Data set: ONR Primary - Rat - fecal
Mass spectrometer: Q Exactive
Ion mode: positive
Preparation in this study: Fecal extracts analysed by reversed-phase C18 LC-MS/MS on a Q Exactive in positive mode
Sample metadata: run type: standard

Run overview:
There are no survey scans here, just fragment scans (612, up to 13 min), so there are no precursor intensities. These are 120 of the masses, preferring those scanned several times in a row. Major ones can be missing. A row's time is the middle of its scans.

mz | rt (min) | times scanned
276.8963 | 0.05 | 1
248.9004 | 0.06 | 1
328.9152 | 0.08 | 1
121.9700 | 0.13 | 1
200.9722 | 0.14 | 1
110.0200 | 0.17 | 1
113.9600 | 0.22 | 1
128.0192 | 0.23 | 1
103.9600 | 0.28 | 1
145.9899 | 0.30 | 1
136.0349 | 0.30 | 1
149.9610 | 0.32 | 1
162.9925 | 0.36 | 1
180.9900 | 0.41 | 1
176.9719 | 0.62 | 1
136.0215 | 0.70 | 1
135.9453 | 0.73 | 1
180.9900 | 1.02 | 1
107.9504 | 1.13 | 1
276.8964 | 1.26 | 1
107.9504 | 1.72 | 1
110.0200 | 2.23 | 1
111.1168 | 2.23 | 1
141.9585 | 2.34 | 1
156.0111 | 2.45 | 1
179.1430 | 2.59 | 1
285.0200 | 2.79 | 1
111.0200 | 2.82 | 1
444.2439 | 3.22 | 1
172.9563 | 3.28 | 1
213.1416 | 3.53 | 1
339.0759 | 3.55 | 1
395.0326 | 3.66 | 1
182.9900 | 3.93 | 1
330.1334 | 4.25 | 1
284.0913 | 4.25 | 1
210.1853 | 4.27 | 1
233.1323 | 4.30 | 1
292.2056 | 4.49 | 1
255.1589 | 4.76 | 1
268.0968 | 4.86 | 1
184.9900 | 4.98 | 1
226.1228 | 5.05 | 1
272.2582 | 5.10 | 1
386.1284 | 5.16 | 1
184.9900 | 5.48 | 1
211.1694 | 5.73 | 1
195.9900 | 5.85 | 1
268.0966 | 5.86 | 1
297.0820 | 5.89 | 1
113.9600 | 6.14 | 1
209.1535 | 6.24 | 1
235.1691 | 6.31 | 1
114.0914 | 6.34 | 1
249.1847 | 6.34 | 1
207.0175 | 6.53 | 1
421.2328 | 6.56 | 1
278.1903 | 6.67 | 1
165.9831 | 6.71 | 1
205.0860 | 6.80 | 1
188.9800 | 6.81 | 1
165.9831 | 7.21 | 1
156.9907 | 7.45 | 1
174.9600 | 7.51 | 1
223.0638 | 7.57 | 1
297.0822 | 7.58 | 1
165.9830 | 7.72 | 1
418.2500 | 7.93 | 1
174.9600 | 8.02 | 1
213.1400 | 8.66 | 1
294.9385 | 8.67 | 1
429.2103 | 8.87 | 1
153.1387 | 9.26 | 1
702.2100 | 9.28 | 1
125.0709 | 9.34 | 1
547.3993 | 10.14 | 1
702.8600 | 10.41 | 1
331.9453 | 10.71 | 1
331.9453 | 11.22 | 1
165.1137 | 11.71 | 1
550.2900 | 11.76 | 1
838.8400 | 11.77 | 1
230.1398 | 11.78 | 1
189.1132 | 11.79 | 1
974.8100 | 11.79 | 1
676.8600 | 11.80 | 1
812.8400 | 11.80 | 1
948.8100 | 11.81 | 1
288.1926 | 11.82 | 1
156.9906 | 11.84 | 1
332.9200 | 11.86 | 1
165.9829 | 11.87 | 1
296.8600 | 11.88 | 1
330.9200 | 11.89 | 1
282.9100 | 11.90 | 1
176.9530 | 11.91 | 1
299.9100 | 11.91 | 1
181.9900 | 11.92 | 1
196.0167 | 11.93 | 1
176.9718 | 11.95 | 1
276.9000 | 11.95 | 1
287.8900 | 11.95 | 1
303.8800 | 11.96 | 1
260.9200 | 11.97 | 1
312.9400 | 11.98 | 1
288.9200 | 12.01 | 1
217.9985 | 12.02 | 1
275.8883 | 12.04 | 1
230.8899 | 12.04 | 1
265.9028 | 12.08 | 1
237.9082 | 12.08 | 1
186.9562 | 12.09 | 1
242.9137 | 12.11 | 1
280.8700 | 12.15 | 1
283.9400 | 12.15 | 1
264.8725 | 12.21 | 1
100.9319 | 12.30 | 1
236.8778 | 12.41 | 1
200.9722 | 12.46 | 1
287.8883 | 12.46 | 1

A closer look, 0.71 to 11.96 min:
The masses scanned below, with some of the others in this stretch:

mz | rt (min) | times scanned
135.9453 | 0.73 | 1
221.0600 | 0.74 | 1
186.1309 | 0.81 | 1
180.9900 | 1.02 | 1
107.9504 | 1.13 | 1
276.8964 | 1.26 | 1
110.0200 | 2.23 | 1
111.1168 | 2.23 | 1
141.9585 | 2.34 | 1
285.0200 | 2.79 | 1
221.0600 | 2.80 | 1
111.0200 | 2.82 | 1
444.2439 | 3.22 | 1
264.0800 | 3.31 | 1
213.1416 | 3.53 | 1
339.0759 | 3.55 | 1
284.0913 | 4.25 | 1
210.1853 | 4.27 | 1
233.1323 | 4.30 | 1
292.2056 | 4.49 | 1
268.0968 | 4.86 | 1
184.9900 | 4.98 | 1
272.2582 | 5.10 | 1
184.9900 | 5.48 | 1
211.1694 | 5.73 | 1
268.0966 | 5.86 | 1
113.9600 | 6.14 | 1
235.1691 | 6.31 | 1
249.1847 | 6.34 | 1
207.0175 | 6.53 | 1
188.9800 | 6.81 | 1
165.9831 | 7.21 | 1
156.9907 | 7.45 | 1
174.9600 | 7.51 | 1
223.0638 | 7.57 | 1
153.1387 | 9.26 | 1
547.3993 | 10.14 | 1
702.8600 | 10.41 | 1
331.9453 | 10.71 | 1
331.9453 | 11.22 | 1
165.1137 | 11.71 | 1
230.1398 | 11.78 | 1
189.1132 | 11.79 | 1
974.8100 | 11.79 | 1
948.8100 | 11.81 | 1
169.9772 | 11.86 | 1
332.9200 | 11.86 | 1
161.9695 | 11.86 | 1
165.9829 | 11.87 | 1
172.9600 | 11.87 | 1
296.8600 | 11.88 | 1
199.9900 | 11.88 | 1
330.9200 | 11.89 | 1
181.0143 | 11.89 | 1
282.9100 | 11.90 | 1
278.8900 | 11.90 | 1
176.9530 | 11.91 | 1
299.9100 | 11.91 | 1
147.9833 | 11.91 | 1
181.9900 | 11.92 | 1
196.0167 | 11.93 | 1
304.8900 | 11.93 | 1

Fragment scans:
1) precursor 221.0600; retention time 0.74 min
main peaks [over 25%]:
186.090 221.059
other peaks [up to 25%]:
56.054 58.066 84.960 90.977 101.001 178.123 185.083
C10H10ClN4+; most likely C10H9ClN4 as [M+H]+. No structure assigned. Confidence 0.92.
Peak assignments:
221.059: precursor
186.090: C10H10N4+•
185.083: C10H9N4+
Ranked candidates for C10H9ClN4 [M+H]+:
4-N-(6-chloropyridazin-3-yl)benzene-1,4-diamine, Nc1ccc(Nc2ccc(Cl)nn2)cc1 0.14
4-N-(5-chloropyrimidin-2-yl)benzene-1,4-diamine, Nc1ccc(Nc2ncc(Cl)cn2)cc1 0.04
Nc1ccc(Nc2nccc(Cl)n2)cc1 (in silico) 0.03
none of these 0.79

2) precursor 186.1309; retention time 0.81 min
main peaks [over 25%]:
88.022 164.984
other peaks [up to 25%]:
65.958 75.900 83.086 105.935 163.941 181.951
Composition C10H20NS+; not identified further. Confidence 0.99.
Peak assignments:
88.022: C3H6NS+
83.086: C6H11+

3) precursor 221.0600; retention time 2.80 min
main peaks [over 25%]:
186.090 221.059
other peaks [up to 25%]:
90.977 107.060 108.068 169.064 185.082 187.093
C10H10ClN4+; most likely C10H9ClN4 as [M+H]+. No structure assigned. Confidence 0.98.
Peak assignments:
221.059: precursor
186.090: C10H10N4+•
185.082: C10H9N4+
Ranked candidates for C10H9ClN4 [M+H]+:
4-N-(6-chloropyridazin-3-yl)benzene-1,4-diamine, Nc1ccc(Nc2ccc(Cl)nn2)cc1 0.22
4-N-(5-chloropyrimidin-2-yl)benzene-1,4-diamine, Nc1ccc(Nc2ncc(Cl)cn2)cc1 0.04
Nc1ccc(Nc2nccc(Cl)n2)cc1 (in silico) 0.03
none of these 0.71

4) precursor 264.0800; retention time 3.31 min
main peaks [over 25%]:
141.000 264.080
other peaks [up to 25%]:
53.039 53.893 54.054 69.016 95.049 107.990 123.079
C12H14N3O2S+; most likely C12H13N3O2S as [M+H]+. No structure assigned. Confidence 0.96.
Peak assignments:
264.080: precursor
141.000: C6H5O2S+
123.079: C6H9N3+•
95.049: C6H7O+
53.039: C4H5+
Ranked candidates for C12H13N3O2S [M+H]+:
N-(4,6-dimethylpyrimidin-2-yl)benzenesulfonamide, Cc1cc(C)nc(NS(=O)(=O)c2ccccc2)n1 0.39
none of these 0.61

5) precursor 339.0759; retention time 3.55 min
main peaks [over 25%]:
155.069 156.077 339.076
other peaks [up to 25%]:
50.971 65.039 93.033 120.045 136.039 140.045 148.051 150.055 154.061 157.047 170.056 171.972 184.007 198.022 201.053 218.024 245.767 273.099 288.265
C13H15N4O5S+; most likely C13H14N4O5S as [M+H]+. No structure assigned. Confidence 1.00.
Peak assignments:
339.076: precursor
273.099: C13H13N4O3+
218.024: C6H8N3O4S+
198.022: C8H8NO3S+
184.007: C7H6NO3S+
170.056: C6H8N3O3+
156.077: C6H10N3O2+
155.069: C6H9N3O2+•
154.061: C6H8N3O2+
148.051: C7H6N3O+
140.045: C5H6N3O2+
136.039: C7H6NO2+
120.045: C7H6NO+
93.033: C6H5O+
Ranked candidates for C13H14N4O5S [M+H]+:
COc1cc(NS(=O)(=O)c2ccc(NC=O)cc2)nc(OC)n1 0.49
COc1cc(OC)nc(NS(=O)(=O)c2ccc(NC=O)cc2)n1 (in silico) 0.06
none of these 0.45

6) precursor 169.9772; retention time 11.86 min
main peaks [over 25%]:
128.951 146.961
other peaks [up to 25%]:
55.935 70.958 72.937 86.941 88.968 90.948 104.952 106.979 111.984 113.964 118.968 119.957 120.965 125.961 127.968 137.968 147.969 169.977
Likely inorganic or metal-containing ion. Confidence 0.80.

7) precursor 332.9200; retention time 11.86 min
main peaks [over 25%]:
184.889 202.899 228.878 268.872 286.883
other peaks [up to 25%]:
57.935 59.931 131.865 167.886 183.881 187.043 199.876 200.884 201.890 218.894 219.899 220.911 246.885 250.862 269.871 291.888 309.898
Likely inorganic or metal-containing ion. Confidence 0.80.

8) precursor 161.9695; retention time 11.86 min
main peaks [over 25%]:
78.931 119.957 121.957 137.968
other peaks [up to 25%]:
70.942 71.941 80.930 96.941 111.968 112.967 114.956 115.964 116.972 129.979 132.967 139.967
Likely inorganic or metal-containing ion. Confidence 0.80.

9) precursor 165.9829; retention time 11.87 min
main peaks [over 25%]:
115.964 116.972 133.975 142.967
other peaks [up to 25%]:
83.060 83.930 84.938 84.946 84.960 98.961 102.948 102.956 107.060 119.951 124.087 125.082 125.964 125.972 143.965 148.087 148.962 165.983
Likely inorganic or metal-containing ion. Confidence 0.80.

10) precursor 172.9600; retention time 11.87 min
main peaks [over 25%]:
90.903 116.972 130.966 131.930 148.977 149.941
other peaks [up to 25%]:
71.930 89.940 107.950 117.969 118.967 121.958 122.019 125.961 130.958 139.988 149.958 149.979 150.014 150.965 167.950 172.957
Likely inorganic or metal-containing ion. Confidence 0.80.

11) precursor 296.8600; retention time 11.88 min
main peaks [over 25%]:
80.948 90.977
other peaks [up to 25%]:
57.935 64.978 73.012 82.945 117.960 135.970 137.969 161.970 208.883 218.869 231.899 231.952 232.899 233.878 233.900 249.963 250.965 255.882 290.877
Likely inorganic or metal-containing ion. Confidence 0.80.

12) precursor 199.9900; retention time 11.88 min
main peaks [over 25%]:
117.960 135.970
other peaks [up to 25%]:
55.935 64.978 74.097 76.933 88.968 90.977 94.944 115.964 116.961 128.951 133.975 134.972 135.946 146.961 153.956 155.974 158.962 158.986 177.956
Likely inorganic or metal-containing ion. Confidence 0.80.

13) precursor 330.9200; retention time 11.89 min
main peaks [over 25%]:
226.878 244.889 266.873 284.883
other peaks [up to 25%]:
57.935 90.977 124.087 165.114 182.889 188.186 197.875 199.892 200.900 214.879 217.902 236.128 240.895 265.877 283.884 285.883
Likely inorganic or metal-containing ion. Confidence 0.80.

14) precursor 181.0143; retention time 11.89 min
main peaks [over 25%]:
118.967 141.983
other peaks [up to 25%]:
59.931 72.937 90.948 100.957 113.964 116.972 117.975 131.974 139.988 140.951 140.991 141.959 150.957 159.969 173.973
Likely inorganic or metal-containing ion. Confidence 0.80.

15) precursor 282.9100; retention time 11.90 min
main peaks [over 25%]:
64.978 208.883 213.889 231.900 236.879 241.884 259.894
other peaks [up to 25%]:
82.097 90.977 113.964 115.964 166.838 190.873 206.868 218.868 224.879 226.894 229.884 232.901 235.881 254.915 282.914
Likely inorganic or metal-containing ion. Confidence 0.80.

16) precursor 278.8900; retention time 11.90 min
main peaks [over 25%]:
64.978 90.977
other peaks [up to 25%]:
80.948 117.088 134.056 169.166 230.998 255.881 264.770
Likely inorganic or metal-containing ion. Confidence 0.80.

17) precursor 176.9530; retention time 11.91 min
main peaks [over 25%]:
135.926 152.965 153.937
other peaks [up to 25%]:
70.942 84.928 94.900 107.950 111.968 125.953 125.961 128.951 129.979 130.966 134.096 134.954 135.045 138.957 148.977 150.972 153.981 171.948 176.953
Likely inorganic or metal-containing ion. A better scan would help confirm this. Confidence 0.78.

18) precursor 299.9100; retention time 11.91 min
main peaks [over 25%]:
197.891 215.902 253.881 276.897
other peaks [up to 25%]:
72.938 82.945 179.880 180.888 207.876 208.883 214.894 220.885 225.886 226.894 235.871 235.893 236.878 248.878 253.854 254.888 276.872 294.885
Likely inorganic or metal-containing ion. Confidence 0.80.

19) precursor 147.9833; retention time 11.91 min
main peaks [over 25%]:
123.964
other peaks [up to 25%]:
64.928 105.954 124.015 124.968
Likely inorganic or metal-containing ion. Confidence 0.80.

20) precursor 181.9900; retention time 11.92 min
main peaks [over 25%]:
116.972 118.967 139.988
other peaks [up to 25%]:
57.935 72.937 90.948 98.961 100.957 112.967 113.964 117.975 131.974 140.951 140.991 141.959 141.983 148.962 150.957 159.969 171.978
Likely inorganic or metal-containing ion. Confidence 0.80.

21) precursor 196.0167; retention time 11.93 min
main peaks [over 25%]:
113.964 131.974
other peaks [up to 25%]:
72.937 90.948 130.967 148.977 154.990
Likely inorganic or metal-containing ion. Confidence 0.80.

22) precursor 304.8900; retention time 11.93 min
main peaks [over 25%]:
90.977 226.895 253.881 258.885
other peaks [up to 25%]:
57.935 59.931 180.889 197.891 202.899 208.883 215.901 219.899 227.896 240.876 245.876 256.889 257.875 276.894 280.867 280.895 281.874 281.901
Likely inorganic or metal-containing ion. Confidence 0.80.

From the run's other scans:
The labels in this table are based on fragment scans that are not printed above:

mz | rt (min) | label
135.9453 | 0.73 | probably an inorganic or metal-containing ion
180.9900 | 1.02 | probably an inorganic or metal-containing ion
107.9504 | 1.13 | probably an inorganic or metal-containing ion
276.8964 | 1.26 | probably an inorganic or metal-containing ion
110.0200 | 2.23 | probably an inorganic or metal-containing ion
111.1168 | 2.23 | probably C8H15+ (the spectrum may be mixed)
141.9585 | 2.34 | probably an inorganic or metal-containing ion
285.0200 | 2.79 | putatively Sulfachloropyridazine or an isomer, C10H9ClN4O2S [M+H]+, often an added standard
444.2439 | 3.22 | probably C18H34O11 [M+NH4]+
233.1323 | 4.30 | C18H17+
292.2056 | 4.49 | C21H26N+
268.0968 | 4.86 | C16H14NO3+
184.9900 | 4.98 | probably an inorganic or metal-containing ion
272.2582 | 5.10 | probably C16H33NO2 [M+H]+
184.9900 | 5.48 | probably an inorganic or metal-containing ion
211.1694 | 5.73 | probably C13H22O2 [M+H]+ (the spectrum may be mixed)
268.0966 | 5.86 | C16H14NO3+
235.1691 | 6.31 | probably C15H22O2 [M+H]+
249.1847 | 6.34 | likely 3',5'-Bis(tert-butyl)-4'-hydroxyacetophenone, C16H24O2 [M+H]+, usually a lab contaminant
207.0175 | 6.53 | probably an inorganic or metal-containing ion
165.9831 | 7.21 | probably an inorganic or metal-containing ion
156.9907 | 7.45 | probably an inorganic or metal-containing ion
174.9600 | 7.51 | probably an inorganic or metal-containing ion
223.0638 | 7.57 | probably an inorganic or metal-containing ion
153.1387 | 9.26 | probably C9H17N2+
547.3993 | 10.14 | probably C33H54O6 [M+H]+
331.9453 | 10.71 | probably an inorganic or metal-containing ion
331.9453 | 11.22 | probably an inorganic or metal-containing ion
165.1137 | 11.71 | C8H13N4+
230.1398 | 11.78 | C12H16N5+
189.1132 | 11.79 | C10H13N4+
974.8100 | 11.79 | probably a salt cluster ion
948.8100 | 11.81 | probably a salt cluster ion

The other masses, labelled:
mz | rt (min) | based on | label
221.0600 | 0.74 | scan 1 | probably C10H9ClN4 [M+H]+
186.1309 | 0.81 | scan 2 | C10H20NS+
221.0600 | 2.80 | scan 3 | probably C10H9ClN4 [M+H]+
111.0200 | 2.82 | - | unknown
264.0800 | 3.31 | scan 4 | probably C12H13N3O2S [M+H]+
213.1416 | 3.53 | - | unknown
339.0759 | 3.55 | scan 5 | probably C13H14N4O5S [M+H]+
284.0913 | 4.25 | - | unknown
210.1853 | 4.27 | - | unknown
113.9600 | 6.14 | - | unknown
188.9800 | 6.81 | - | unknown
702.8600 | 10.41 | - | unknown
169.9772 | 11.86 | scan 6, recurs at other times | probably an inorganic or metal-containing ion (perhaps background, or a peak's tail)
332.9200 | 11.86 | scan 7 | probably an inorganic or metal-containing ion
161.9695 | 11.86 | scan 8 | probably an inorganic or metal-containing ion
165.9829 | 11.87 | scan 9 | probably an inorganic or metal-containing ion
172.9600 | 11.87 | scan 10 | probably an inorganic or metal-containing ion
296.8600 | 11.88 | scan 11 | probably an inorganic or metal-containing ion
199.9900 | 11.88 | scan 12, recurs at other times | probably an inorganic or metal-containing ion (perhaps background, or a peak's tail)
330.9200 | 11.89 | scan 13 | probably an inorganic or metal-containing ion
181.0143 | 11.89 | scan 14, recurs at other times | probably an inorganic or metal-containing ion (perhaps background, or a peak's tail)
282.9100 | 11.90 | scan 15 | probably an inorganic or metal-containing ion
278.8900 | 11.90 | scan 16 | probably an inorganic or metal-containing ion
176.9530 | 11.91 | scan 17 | probably an inorganic or metal-containing ion
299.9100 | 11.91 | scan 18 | probably an inorganic or metal-containing ion
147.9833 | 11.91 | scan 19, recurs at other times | probably an inorganic or metal-containing ion (perhaps background, or a peak's tail)
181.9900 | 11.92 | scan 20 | probably an inorganic or metal-containing ion
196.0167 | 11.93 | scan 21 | probably an inorganic or metal-containing ion
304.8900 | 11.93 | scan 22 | probably an inorganic or metal-containing ion